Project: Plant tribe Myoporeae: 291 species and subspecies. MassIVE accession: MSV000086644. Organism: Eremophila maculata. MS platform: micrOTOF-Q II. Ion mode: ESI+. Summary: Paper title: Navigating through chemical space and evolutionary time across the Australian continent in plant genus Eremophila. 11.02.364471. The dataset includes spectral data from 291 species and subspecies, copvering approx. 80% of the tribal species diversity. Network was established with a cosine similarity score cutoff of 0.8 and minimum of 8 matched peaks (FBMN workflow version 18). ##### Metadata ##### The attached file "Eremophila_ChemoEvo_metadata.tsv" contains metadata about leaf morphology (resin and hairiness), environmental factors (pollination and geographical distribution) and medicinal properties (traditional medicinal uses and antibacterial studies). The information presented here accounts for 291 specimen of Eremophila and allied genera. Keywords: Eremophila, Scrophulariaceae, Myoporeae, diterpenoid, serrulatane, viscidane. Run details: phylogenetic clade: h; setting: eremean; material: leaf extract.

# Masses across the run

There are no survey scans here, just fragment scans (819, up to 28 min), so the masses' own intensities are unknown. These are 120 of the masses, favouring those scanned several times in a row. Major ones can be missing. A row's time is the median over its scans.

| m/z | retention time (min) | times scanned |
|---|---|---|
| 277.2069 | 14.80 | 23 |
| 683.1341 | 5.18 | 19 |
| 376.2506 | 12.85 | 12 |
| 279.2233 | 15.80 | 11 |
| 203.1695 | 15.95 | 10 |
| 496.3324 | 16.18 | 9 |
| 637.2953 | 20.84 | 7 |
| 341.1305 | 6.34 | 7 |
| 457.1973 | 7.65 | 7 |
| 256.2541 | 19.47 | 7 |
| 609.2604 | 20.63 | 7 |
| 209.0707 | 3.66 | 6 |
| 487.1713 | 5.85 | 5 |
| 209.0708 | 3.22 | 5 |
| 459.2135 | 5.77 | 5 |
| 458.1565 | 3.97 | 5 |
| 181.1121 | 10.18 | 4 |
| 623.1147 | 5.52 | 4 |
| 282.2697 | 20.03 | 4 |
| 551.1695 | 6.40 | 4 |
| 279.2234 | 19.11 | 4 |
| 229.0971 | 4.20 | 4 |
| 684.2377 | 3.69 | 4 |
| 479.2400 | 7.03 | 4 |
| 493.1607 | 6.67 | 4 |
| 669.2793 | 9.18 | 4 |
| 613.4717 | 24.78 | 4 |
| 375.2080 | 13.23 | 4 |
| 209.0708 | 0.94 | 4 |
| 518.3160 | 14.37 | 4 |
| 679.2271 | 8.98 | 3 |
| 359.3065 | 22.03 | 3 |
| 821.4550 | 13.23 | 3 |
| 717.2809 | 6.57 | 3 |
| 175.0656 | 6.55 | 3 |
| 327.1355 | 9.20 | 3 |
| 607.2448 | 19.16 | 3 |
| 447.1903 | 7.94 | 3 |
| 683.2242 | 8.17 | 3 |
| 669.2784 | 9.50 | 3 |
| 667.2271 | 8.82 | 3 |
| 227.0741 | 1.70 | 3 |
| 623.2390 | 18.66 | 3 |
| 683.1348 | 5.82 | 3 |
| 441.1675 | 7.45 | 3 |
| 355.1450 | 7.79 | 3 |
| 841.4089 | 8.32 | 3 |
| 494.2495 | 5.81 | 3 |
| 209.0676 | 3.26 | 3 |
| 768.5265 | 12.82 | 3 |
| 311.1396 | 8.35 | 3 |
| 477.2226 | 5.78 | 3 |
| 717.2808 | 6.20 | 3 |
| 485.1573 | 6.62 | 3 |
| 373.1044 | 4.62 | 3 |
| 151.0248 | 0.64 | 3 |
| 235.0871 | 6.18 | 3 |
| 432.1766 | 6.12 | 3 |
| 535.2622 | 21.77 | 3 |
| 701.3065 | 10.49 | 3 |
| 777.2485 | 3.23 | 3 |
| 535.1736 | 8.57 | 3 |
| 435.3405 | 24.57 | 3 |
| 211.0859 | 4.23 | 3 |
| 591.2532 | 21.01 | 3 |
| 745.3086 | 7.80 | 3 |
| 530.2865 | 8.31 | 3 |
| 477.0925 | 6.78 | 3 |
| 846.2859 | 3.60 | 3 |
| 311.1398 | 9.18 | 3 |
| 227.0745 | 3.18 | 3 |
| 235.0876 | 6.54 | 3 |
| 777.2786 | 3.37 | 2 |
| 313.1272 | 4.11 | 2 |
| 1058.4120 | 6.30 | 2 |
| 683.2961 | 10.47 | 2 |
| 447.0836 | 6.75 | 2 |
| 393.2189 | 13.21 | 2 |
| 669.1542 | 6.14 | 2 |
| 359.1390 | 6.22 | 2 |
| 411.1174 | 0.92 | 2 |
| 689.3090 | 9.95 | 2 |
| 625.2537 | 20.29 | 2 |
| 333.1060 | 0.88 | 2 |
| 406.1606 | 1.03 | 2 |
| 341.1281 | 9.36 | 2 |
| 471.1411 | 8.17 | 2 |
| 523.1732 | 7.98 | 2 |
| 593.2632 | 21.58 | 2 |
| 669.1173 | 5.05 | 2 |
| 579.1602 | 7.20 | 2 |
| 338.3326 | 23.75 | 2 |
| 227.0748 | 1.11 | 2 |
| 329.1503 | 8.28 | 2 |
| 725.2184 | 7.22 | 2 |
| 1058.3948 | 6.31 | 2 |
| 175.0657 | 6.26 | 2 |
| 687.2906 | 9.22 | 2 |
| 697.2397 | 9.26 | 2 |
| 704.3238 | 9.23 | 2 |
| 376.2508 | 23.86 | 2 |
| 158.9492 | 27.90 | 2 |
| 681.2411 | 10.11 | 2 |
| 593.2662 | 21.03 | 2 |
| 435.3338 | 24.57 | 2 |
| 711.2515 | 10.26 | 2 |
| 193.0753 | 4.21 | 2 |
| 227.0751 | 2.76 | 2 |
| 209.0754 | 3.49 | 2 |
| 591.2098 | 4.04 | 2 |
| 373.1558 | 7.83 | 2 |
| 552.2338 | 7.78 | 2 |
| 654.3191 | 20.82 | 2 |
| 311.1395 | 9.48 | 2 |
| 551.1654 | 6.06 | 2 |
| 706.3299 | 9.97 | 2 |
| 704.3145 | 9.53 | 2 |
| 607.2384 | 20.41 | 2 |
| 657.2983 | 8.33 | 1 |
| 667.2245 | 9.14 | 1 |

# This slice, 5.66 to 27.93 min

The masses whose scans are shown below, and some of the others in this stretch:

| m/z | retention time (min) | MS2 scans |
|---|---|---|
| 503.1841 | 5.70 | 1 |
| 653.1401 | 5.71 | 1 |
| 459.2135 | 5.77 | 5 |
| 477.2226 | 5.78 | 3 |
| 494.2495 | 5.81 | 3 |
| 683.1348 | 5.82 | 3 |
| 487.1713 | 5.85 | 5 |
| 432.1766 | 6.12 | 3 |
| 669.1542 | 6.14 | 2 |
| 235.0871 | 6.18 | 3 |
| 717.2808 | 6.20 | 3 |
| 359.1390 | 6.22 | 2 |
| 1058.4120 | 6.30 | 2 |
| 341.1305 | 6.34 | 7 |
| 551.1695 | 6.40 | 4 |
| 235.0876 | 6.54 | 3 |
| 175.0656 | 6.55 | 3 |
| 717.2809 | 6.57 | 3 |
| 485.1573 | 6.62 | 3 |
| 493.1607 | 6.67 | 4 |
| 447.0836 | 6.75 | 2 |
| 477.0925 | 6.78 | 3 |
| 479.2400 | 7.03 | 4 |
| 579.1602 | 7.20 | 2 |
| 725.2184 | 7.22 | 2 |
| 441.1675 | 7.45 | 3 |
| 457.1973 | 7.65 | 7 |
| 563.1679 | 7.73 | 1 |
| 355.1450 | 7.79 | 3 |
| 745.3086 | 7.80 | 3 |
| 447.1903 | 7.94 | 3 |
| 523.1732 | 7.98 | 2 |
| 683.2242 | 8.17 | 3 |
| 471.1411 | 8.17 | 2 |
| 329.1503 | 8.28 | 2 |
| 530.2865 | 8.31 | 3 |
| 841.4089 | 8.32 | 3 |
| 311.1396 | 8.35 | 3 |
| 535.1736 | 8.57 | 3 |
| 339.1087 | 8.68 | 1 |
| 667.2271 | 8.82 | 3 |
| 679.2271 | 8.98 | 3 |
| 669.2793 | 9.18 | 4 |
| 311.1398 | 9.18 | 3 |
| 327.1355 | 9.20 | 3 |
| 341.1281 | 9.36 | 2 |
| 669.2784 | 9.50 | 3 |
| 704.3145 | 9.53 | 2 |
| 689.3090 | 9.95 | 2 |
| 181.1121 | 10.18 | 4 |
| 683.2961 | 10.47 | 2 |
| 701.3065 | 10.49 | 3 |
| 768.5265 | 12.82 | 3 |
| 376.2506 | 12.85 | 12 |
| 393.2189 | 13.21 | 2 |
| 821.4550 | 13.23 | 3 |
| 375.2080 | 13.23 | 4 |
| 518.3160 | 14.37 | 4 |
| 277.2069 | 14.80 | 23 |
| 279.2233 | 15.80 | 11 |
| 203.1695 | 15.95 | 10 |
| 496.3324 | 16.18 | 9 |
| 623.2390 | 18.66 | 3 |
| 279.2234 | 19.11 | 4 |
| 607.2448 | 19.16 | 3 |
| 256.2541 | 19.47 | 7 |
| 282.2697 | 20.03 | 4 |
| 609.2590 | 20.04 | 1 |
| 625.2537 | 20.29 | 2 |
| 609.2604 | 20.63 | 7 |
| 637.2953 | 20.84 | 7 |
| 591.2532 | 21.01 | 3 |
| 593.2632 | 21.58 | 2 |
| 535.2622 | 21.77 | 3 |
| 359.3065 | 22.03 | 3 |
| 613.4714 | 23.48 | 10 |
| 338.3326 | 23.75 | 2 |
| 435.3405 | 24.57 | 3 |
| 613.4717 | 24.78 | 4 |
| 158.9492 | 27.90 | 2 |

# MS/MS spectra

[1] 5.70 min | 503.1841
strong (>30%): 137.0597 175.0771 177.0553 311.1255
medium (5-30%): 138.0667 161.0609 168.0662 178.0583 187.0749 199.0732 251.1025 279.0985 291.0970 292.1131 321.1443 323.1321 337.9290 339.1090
[M+H-H2O]+ of C26H32O11; a weak lead is Dehydrodiconiferyl alcohol 4-O-beta-D-glucopyranoside, COc1cc(C2Oc3c(OC)cc(C=CCO)cc3C2CO)ccc1OC1OC(CO)C(O)C(O)C1O or something close to it. A better scan would help confirm this. Confidence 0.57.
Possible structures for C26H32O11 [M+H-H2O]+ (probability): Dehydrodiconiferyl alcohol 4-O-beta-D-glucopyranoside, COc1cc(C2Oc3c(OC)cc(C=CCO)cc3C2CO)ccc1OC1OC(CO)C(O)C(O)C1O 17% | other 83%
Annotated peaks: 339.1090 = C16H19O8+ | 323.1321 = C13H23O9+ | 311.1255 = C19H19O4+ | 279.0985 = C18H15O3+ | 199.0732 = C13H11O2+ | 187.0749 = C12H11O2+ | 177.0553 = C10H9O3+ | 175.0771 = C11H11O2+ | 161.0609 = C10H9O2+ | 137.0597 = C8H9O2+

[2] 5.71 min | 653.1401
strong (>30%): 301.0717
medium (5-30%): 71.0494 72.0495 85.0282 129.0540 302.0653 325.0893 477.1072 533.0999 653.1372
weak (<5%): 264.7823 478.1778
Best ion formula, uncertain: C28H29O18+. Confidence 0.72.
Possible structures for C28H28O18 [M+H]+ (probability): COc1cc(-c2cc(=O)c3c(O)cc(OC(=O)C4OC(OC(=O)C5OC(O)C(O)C(O)C5O)C(O)C(O)C4O)cc3o2)ccc1O 41% | other 59%
Annotated peaks: 653.1372 = C28H29O18+ precursor | 301.0717 = C16H13O6+ | 129.0540 = C6H9O3+ | 85.0282 = C4H5O2+ | 71.0494 = C4H7O+

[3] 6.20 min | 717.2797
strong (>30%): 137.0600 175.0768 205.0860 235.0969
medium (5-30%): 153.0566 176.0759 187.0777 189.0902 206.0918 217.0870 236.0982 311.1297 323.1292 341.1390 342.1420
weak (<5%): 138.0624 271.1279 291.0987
Best ion formula, uncertain: C36H45O15+. Confidence 0.82.
Annotated peaks: 341.1390 = C20H21O5+ | 323.1292 = C20H19O4+ | 235.0969 = C13H15O4+ | 217.0870 = C13H13O3+ | 205.0860 = C12H13O3+ | 189.0902 = C12H13O2+ | 175.0768 = C11H11O2+ | 137.0600 = C8H9O2+

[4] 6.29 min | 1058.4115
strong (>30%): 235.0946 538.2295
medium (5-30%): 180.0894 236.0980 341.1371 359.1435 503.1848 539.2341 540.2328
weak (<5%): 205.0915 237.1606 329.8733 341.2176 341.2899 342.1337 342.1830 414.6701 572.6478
Ion C52H68NO22+, likely [2M+NH4]+ of C26H32O11; structure open. Another ion of the same compound would help confirm this. Confidence 0.81.
Annotated peaks: 359.1435 = C27H19O+ | 341.1371 = C20H21O5+ | 235.0946 = C13H15O4+

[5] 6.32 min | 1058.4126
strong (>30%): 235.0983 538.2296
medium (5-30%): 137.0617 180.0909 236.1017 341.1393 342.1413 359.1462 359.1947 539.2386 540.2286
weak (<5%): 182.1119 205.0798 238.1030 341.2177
Ion C52H68NO22+, likely [2M+NH4]+ of C26H32O11; structure open. Another ion of the same compound would help confirm this. Confidence 0.85.
Annotated peaks: 341.2177 = C15H33O8+ | 341.1393 = C20H21O5+

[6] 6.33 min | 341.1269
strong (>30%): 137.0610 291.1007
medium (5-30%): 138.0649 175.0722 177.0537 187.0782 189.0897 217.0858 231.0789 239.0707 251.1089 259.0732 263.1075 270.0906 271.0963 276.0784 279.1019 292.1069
Likely metal adduct ion. Confidence 0.53.

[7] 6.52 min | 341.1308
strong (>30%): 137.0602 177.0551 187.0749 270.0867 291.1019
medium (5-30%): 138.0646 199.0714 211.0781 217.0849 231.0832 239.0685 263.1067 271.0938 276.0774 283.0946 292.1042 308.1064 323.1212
Likely metal adduct ion. Confidence 0.53.

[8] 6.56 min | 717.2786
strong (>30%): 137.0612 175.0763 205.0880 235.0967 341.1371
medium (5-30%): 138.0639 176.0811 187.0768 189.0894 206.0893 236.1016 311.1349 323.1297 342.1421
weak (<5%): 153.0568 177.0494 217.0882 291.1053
Best ion formula, uncertain: C36H45O15+. Confidence 0.82.
Annotated peaks: 341.1371 = C20H21O5+ | 311.1349 = C12H23O9+ | 235.0967 = C13H15O4+ | 217.0882 = C13H13O3+ | 205.0880 = C12H13O3+ | 189.0894 = C12H13O2+ | 187.0768 = C12H11O2+ | 175.0763 = C11H11O2+ | 137.0612 = C8H9O2+

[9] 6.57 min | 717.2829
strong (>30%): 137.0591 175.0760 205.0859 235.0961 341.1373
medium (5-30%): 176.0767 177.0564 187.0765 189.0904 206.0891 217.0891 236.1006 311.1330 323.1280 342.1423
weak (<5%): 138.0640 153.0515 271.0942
Best ion formula, uncertain: C36H45O15+. Confidence 0.82.
Annotated peaks: 341.1373 = C20H21O5+ | 323.1280 = C20H19O4+ | 311.1330 = C12H23O9+ | 271.0942 = C16H15O4+ | 235.0961 = C13H15O4+ | 205.0859 = C12H13O3+ | 189.0904 = C12H13O2+ | 187.0765 = C12H11O2+ | 177.0564 = C10H9O3+ | 175.0760 = C11H11O2+ | 137.0591 = C8H9O2+

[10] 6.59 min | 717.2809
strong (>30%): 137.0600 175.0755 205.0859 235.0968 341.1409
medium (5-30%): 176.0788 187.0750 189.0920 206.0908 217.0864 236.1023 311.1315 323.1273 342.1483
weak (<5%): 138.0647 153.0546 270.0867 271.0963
Best ion formula, uncertain: C36H45O15+. Confidence 0.82.
Annotated peaks: 323.1273 = C20H19O4+ | 311.1315 = C12H23O9+ | 271.0963 = C16H15O4+ | 235.0968 = C13H15O4+ | 217.0864 = C13H13O3+ | 205.0859 = C12H13O3+ | 189.0920 = C12H13O2+ | 187.0750 = C12H11O2+ | 175.0755 = C11H11O2+ | 153.0546 = C8H9O3+ | 137.0600 = C8H9O2+

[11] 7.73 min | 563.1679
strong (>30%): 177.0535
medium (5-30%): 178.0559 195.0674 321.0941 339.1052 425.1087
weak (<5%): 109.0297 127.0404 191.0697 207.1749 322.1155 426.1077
Ion C27H31O13+, likely [M+H]+ of C27H30O13; structure open. Confidence 0.82.
Possible structures (probability): COC(=O)C1=COC(OC2OC(COC(=O)C=Cc3ccc(O)c(OC)c3)C(O)C(O)C2O)C2C(CO)=CC(O)C12 as [M+H-H2O]+ 14% | COc1cc(C=CC(=O)OCC2OC(Oc3c(OC)cc(C=CC(=O)O)cc3OC)C(O)C(O)C2O)ccc1O as [M+H]+ (in silico) 3% | other 83%
Annotated peaks: 425.1087 = C19H21O11+ | 339.1052 = C16H19O8+ | 321.0941 = C16H17O7+ | 177.0535 = C10H9O3+ | 127.0404 = C6H7O3+ | 109.0297 = C6H5O2+

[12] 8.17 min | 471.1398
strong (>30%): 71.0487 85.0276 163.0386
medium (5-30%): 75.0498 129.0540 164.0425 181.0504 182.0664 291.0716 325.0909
Likely metal adduct ion. Confidence 0.58.

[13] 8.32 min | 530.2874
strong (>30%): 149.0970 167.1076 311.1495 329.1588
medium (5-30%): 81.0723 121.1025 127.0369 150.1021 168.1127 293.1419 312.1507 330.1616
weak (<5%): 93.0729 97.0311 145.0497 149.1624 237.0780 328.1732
[M+NH4]+ of C26H40O10; a weak lead is Cuniloside, CC(C)(O)C1CC=C(C(=O)OCC2OC(OC(=O)C3=CCC(C(C)(C)O)CC3)C(O)C(O)C2O)CC1 or something close to it. Confidence 0.65. Class: Saccharolipids.
Possible structures for C26H40O10 [M+NH4]+ (probability): Cuniloside, CC(C)(O)C1CC=C(C(=O)OCC2OC(OC(=O)C3=CCC(C(C)(C)O)CC3)C(O)C(O)C2O)CC1 33% | C=CC(C)(O)CCC=C(C)C(=O)OC1OC(COC(=O)C2=CCC(C(C)(C)O)CC2)C(O)C(O)C1O 5% | other 62%
Annotated peaks: 329.1588 = C16H25O7+ | 311.1495 = C16H23O6+ | 167.1076 = C10H15O2+ | 149.0970 = C10H13O+ | 145.0497 = C6H9O4+ | 121.1025 = C9H13+

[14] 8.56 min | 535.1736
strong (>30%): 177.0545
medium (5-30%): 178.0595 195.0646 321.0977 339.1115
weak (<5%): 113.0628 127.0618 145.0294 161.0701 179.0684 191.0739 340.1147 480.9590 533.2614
Ion formula C26H31O12+; adduct and structure open. A better scan would help confirm this. Confidence 0.97.
Annotated peaks: 321.0977 = C16H17O7+ | 195.0646 = C10H11O4+ | 177.0545 = C10H9O3+

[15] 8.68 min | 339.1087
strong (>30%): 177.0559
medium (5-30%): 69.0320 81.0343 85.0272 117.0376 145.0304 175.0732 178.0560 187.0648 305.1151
[M+H-H2O]+ of C16H20O9; a weak lead is HY-N2723, COc1cc(C=CC(=O)OCC2OC(O)C(O)C(O)C2O)ccc1O or something close to it. Confidence 0.50. Class: Cinnamic acids and derivatives.
Possible structures for C16H20O9 [M+H-H2O]+ (probability): HY-N2723, COc1cc(C=CC(=O)OCC2OC(O)C(O)C(O)C2O)ccc1O 10% | Feruloyl Hexoside, COc1cc(C=CC(=O)OC2OC(CO)C(O)C(O)C2O)ccc1O 10% | other 80%
Annotated peaks: 177.0559 = C10H9O3+ | 175.0732 = C11H11O2+ | 85.0272 = C4H5O2+ | 81.0343 = C5H5O+ | 69.0320 = C4H5O+

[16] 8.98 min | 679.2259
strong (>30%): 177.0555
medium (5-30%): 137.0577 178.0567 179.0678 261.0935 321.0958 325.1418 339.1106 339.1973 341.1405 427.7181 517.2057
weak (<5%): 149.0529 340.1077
Best ion formula, uncertain: C32H39O16+. A better scan would help confirm this. Confidence 0.65.
Annotated peaks: 517.2057 = C27H33O10+ | 339.1106 = C16H19O8+ | 325.1418 = C20H21O4+ | 321.0958 = C16H17O7+ | 177.0555 = C10H9O3+ | 137.0577 = C8H9O2+

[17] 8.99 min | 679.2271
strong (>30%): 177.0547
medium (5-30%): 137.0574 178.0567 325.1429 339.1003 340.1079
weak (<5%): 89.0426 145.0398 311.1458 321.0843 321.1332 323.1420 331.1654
Best ion formula, uncertain: C32H39O16+. A better scan would help confirm this. Confidence 0.62.
Annotated peaks: 339.1003 = C23H15O3+ | 331.1654 = C23H23O2+ | 325.1429 = C20H21O4+ | 323.1420 = C24H19O+ | 321.1332 = C17H21O6+ | 321.0843 = C12H17O10+ | 177.0547 = C10H9O3+

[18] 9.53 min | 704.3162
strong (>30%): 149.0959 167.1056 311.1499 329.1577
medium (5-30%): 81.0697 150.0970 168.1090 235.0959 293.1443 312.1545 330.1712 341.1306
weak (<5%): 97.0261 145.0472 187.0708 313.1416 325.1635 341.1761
Ion C32H50NO16+, likely [M+NH4]+ of C32H46O16; structure open. A better scan would help confirm this. Confidence 0.73.
Annotated peaks: 341.1306 = C27H17+ | 330.1712 = C19H24NO4+ | 329.1577 = C16H25O7+ | 311.1499 = C16H23O6+ | 235.0959 = C13H15O4+ | 167.1056 = C10H15O2+ | 149.0959 = C10H13O+ | 81.0697 = C6H9+

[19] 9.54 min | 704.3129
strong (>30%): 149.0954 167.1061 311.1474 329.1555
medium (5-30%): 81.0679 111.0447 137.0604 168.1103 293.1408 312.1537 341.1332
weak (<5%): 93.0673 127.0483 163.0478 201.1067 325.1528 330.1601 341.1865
Ion C32H50NO16+, likely [M+NH4]+ of C32H46O16; structure open. Confidence 0.76.
Annotated peaks: 341.1865 = C25H25O+ | 341.1332 = C27H17+ | 311.1474 = C16H23O6+ | 167.1061 = C10H15O2+ | 149.0954 = C10H13O+ | 137.0604 = C8H9O2+ | 111.0447 = C6H7O2+ | 81.0679 = C6H9+

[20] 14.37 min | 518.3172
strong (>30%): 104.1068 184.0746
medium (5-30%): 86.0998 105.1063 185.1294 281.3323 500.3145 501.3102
Ion C26H49NO7P+, likely [M+H]+ of C26H48NO7P; structure open. Confidence 0.89. Class: Glycerophospholipids.
Annotated peaks: 500.3145 = C26H47NO6P+ loss of H2O | 104.1068 = C5H14NO+

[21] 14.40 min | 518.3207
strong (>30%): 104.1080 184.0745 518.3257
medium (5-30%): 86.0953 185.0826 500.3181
Ion C26H49NO7P+, likely [M+H]+ of C26H48NO7P; structure open. Confidence 0.90. Class: Glycerophospholipids.
Annotated peaks: 518.3257 = C26H49NO7P+ precursor | 500.3181 = C26H47NO6P+ loss of H2O | 104.1080 = C5H14NO+ | 86.0953 = C5H12N+

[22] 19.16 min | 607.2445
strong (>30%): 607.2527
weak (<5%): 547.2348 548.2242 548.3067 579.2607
Best ion formula, uncertain: C32H40NaO10+. A better scan would help confirm this. Confidence 0.77.
Annotated peaks: 607.2527 = C32H40NaO10+ precursor | 579.2607 = C31H40NaO9+ loss of CO

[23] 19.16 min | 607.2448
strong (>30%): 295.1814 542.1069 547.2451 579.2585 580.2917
Best ion formula, uncertain: C32H40NaO10+. A better scan would help confirm this.

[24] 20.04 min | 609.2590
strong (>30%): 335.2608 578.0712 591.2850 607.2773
Best ion formula, uncertain: C32H42NaO10+. A better scan would help confirm this.

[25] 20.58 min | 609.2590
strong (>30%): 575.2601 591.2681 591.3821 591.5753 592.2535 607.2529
Best ion formula, uncertain: C32H42NaO10+. A better scan would help confirm this.

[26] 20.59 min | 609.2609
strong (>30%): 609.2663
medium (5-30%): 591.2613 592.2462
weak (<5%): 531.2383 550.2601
Best ion formula, uncertain: C32H42NaO10+. A better scan would help confirm this. Confidence 0.75.
Annotated peaks: 609.2663 = C32H42NaO10+ precursor | 591.2613 = C32H40NaO9+ loss of H2O

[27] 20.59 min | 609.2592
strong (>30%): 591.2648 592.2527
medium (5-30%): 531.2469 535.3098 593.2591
Best ion formula, uncertain: C32H42NaO10+. A better scan would help confirm this.

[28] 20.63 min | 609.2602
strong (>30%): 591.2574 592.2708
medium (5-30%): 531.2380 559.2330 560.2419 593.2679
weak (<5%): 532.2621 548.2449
Best ion formula, uncertain: C32H42NaO10+. A better scan would help confirm this. Confidence 0.73.
Annotated peaks: 591.2574 = C32H40NaO9+ loss of H2O

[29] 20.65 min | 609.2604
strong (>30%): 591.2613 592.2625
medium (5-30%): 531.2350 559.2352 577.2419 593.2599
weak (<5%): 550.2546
Best ion formula, uncertain: C32H42NaO10+. A better scan would help confirm this. Confidence 0.71.
Annotated peaks: 591.2613 = C32H40NaO9+ loss of H2O | 577.2419 = C31H38NaO9+ loss of CH4O

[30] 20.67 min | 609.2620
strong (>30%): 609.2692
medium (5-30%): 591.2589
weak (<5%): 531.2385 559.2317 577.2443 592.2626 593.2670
Best ion formula, uncertain: C32H42NaO10+. A better scan would help confirm this. Confidence 0.71.
Annotated peaks: 609.2692 = C32H42NaO10+ precursor | 591.2589 = C32H40NaO9+ loss of H2O | 577.2443 = C31H38NaO9+ loss of CH4O

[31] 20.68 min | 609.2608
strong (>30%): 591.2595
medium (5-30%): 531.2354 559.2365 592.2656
Best ion formula, uncertain: C32H42NaO10+. A better scan would help confirm this. Confidence 0.70.
Annotated peaks: 591.2595 = C32H40NaO9+ loss of H2O

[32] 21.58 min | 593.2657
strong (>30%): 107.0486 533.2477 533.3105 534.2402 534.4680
Best ion formula, uncertain: C32H42NaO9+. A better scan would help confirm this.

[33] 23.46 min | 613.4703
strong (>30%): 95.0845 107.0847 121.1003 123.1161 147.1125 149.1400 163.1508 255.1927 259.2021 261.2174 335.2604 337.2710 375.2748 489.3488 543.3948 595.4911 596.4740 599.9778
Best ion formula, uncertain: C35H65O8+. A better scan would help confirm this.

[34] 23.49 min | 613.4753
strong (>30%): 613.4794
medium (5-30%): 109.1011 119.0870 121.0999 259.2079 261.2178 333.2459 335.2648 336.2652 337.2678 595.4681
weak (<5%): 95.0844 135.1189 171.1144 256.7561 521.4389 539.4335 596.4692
Best ion formula, uncertain: C39H65O5+.

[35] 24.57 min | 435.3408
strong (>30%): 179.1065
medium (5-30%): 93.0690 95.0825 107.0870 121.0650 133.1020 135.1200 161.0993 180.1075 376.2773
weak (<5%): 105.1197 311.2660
Ion C27H47O4+, likely [M+H]+ of C27H46O4; structure open. A better scan would help confirm this. Confidence 0.84.
Possible structures for C27H46O4 [M+H]+ (probability): 3-O-palmitoylloliolide, CCCCCCCCCCCCCCCC(=O)OC1CC(C)(C)C2=CC(=O)OC2(C)C1 42% | other 58%
Annotated peaks: 179.1065 = C11H15O2+ | 133.1020 = C10H13+ | 121.0650 = C8H9O+ | 107.0870 = C8H11+ | 93.0690 = C7H9+

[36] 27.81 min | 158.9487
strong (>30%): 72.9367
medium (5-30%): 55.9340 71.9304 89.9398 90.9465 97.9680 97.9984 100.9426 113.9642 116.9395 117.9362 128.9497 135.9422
Likely inorganic or metal-containing ion. Confidence 0.80.

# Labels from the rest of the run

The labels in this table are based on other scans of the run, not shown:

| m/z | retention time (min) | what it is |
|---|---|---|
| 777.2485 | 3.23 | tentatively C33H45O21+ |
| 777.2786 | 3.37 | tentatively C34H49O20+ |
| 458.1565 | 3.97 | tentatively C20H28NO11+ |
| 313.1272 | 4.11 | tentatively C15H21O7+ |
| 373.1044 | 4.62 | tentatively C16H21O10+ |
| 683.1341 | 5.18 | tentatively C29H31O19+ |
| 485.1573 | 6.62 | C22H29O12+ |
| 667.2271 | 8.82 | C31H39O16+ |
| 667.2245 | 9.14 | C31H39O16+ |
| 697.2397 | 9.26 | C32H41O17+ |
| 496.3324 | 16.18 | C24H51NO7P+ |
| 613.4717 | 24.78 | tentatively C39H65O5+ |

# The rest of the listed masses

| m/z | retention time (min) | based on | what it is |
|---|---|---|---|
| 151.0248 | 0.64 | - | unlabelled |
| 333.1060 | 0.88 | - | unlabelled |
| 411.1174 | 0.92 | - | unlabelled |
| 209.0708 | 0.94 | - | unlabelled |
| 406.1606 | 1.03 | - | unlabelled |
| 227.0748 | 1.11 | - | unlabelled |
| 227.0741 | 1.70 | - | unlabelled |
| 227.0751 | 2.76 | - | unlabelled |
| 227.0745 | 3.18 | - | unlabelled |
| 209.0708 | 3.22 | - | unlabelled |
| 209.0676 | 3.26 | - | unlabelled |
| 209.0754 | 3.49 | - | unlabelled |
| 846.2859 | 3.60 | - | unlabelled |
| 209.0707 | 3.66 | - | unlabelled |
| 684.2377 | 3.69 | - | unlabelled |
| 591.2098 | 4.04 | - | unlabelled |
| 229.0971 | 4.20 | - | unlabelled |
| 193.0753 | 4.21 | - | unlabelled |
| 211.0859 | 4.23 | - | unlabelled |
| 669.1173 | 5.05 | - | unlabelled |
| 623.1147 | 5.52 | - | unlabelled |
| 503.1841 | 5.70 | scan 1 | tentatively Dehydrodiconiferyl alcohol 4-O-beta-D-glucopyranoside or an isomer, C26H32O11 [M+H-H2O]+ |
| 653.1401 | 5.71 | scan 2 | tentatively C28H29O18+ |
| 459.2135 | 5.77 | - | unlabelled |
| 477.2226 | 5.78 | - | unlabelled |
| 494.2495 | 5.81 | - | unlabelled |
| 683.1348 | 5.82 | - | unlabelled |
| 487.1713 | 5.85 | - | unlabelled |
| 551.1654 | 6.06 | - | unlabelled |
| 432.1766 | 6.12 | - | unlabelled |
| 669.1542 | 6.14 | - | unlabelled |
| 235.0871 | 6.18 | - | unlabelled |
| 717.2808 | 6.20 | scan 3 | tentatively C36H45O15+ |
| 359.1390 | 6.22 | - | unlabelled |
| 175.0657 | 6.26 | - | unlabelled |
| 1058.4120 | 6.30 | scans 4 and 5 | probably C26H32O11 [2M+NH4]+ |
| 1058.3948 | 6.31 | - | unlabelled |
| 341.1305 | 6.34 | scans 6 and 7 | probably a metal adduct ion |
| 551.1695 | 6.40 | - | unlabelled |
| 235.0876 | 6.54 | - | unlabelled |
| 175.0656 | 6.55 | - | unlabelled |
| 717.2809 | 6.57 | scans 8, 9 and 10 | tentatively C36H45O15+ |
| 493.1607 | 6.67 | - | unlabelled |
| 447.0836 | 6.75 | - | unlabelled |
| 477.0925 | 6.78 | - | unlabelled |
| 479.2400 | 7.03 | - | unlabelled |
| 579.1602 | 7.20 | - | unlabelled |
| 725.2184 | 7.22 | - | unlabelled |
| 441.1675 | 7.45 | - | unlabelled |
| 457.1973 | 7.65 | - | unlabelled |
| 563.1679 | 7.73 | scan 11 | probably C27H30O13 [M+H]+ |
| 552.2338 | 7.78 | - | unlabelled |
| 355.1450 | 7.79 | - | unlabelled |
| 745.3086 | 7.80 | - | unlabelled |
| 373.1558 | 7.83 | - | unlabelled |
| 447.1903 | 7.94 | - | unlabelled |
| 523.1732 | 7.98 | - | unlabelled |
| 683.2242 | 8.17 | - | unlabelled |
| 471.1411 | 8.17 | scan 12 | probably a metal adduct ion |
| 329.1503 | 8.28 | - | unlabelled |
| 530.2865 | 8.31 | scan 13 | tentatively Cuniloside or an isomer, C26H40O10 [M+NH4]+ |
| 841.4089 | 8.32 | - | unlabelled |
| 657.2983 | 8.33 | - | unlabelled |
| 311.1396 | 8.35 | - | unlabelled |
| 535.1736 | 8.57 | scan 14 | probably C26H31O12+ |
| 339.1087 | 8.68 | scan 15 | tentatively HY-N2723 or an isomer, C16H20O9 [M+H-H2O]+ |
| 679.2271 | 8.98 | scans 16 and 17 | tentatively C32H39O16+ |
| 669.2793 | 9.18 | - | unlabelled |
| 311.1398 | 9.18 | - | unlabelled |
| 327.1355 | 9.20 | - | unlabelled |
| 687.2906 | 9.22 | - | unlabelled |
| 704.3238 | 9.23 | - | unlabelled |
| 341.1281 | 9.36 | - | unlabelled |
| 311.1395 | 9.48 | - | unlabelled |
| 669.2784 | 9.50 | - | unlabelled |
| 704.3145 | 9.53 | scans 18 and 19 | probably C32H46O16 [M+NH4]+ |
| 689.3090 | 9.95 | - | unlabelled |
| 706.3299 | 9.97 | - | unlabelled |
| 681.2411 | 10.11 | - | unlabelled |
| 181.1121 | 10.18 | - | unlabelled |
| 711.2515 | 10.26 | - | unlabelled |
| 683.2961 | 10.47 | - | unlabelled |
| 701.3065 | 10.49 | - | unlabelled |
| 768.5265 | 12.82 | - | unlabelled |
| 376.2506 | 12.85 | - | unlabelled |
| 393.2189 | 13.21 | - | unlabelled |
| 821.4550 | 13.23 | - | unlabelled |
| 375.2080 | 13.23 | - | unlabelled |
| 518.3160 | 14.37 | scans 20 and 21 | probably C26H48NO7P [M+H]+ |
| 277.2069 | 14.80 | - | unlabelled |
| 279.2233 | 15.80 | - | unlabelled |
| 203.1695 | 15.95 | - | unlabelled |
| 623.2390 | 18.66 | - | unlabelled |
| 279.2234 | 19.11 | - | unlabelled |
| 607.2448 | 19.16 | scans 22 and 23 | tentatively C32H40NaO10+ |
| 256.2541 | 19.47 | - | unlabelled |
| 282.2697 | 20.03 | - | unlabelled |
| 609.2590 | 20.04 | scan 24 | tentatively C32H42NaO10+ |
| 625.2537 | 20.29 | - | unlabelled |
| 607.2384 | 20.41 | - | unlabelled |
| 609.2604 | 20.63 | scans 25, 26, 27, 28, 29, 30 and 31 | tentatively C32H42NaO10+ |
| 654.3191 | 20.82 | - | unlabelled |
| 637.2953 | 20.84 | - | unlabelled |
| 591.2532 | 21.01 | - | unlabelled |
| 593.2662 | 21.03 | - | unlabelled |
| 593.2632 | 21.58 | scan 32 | tentatively C32H42NaO9+ |
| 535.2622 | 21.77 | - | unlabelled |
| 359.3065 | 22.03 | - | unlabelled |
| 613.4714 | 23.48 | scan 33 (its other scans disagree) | tentatively C35H65O8+ |
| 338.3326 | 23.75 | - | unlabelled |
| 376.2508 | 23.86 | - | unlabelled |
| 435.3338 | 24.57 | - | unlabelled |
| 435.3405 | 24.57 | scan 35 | probably C27H46O4 [M+H]+ |
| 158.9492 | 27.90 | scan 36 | probably an inorganic or metal-containing ion |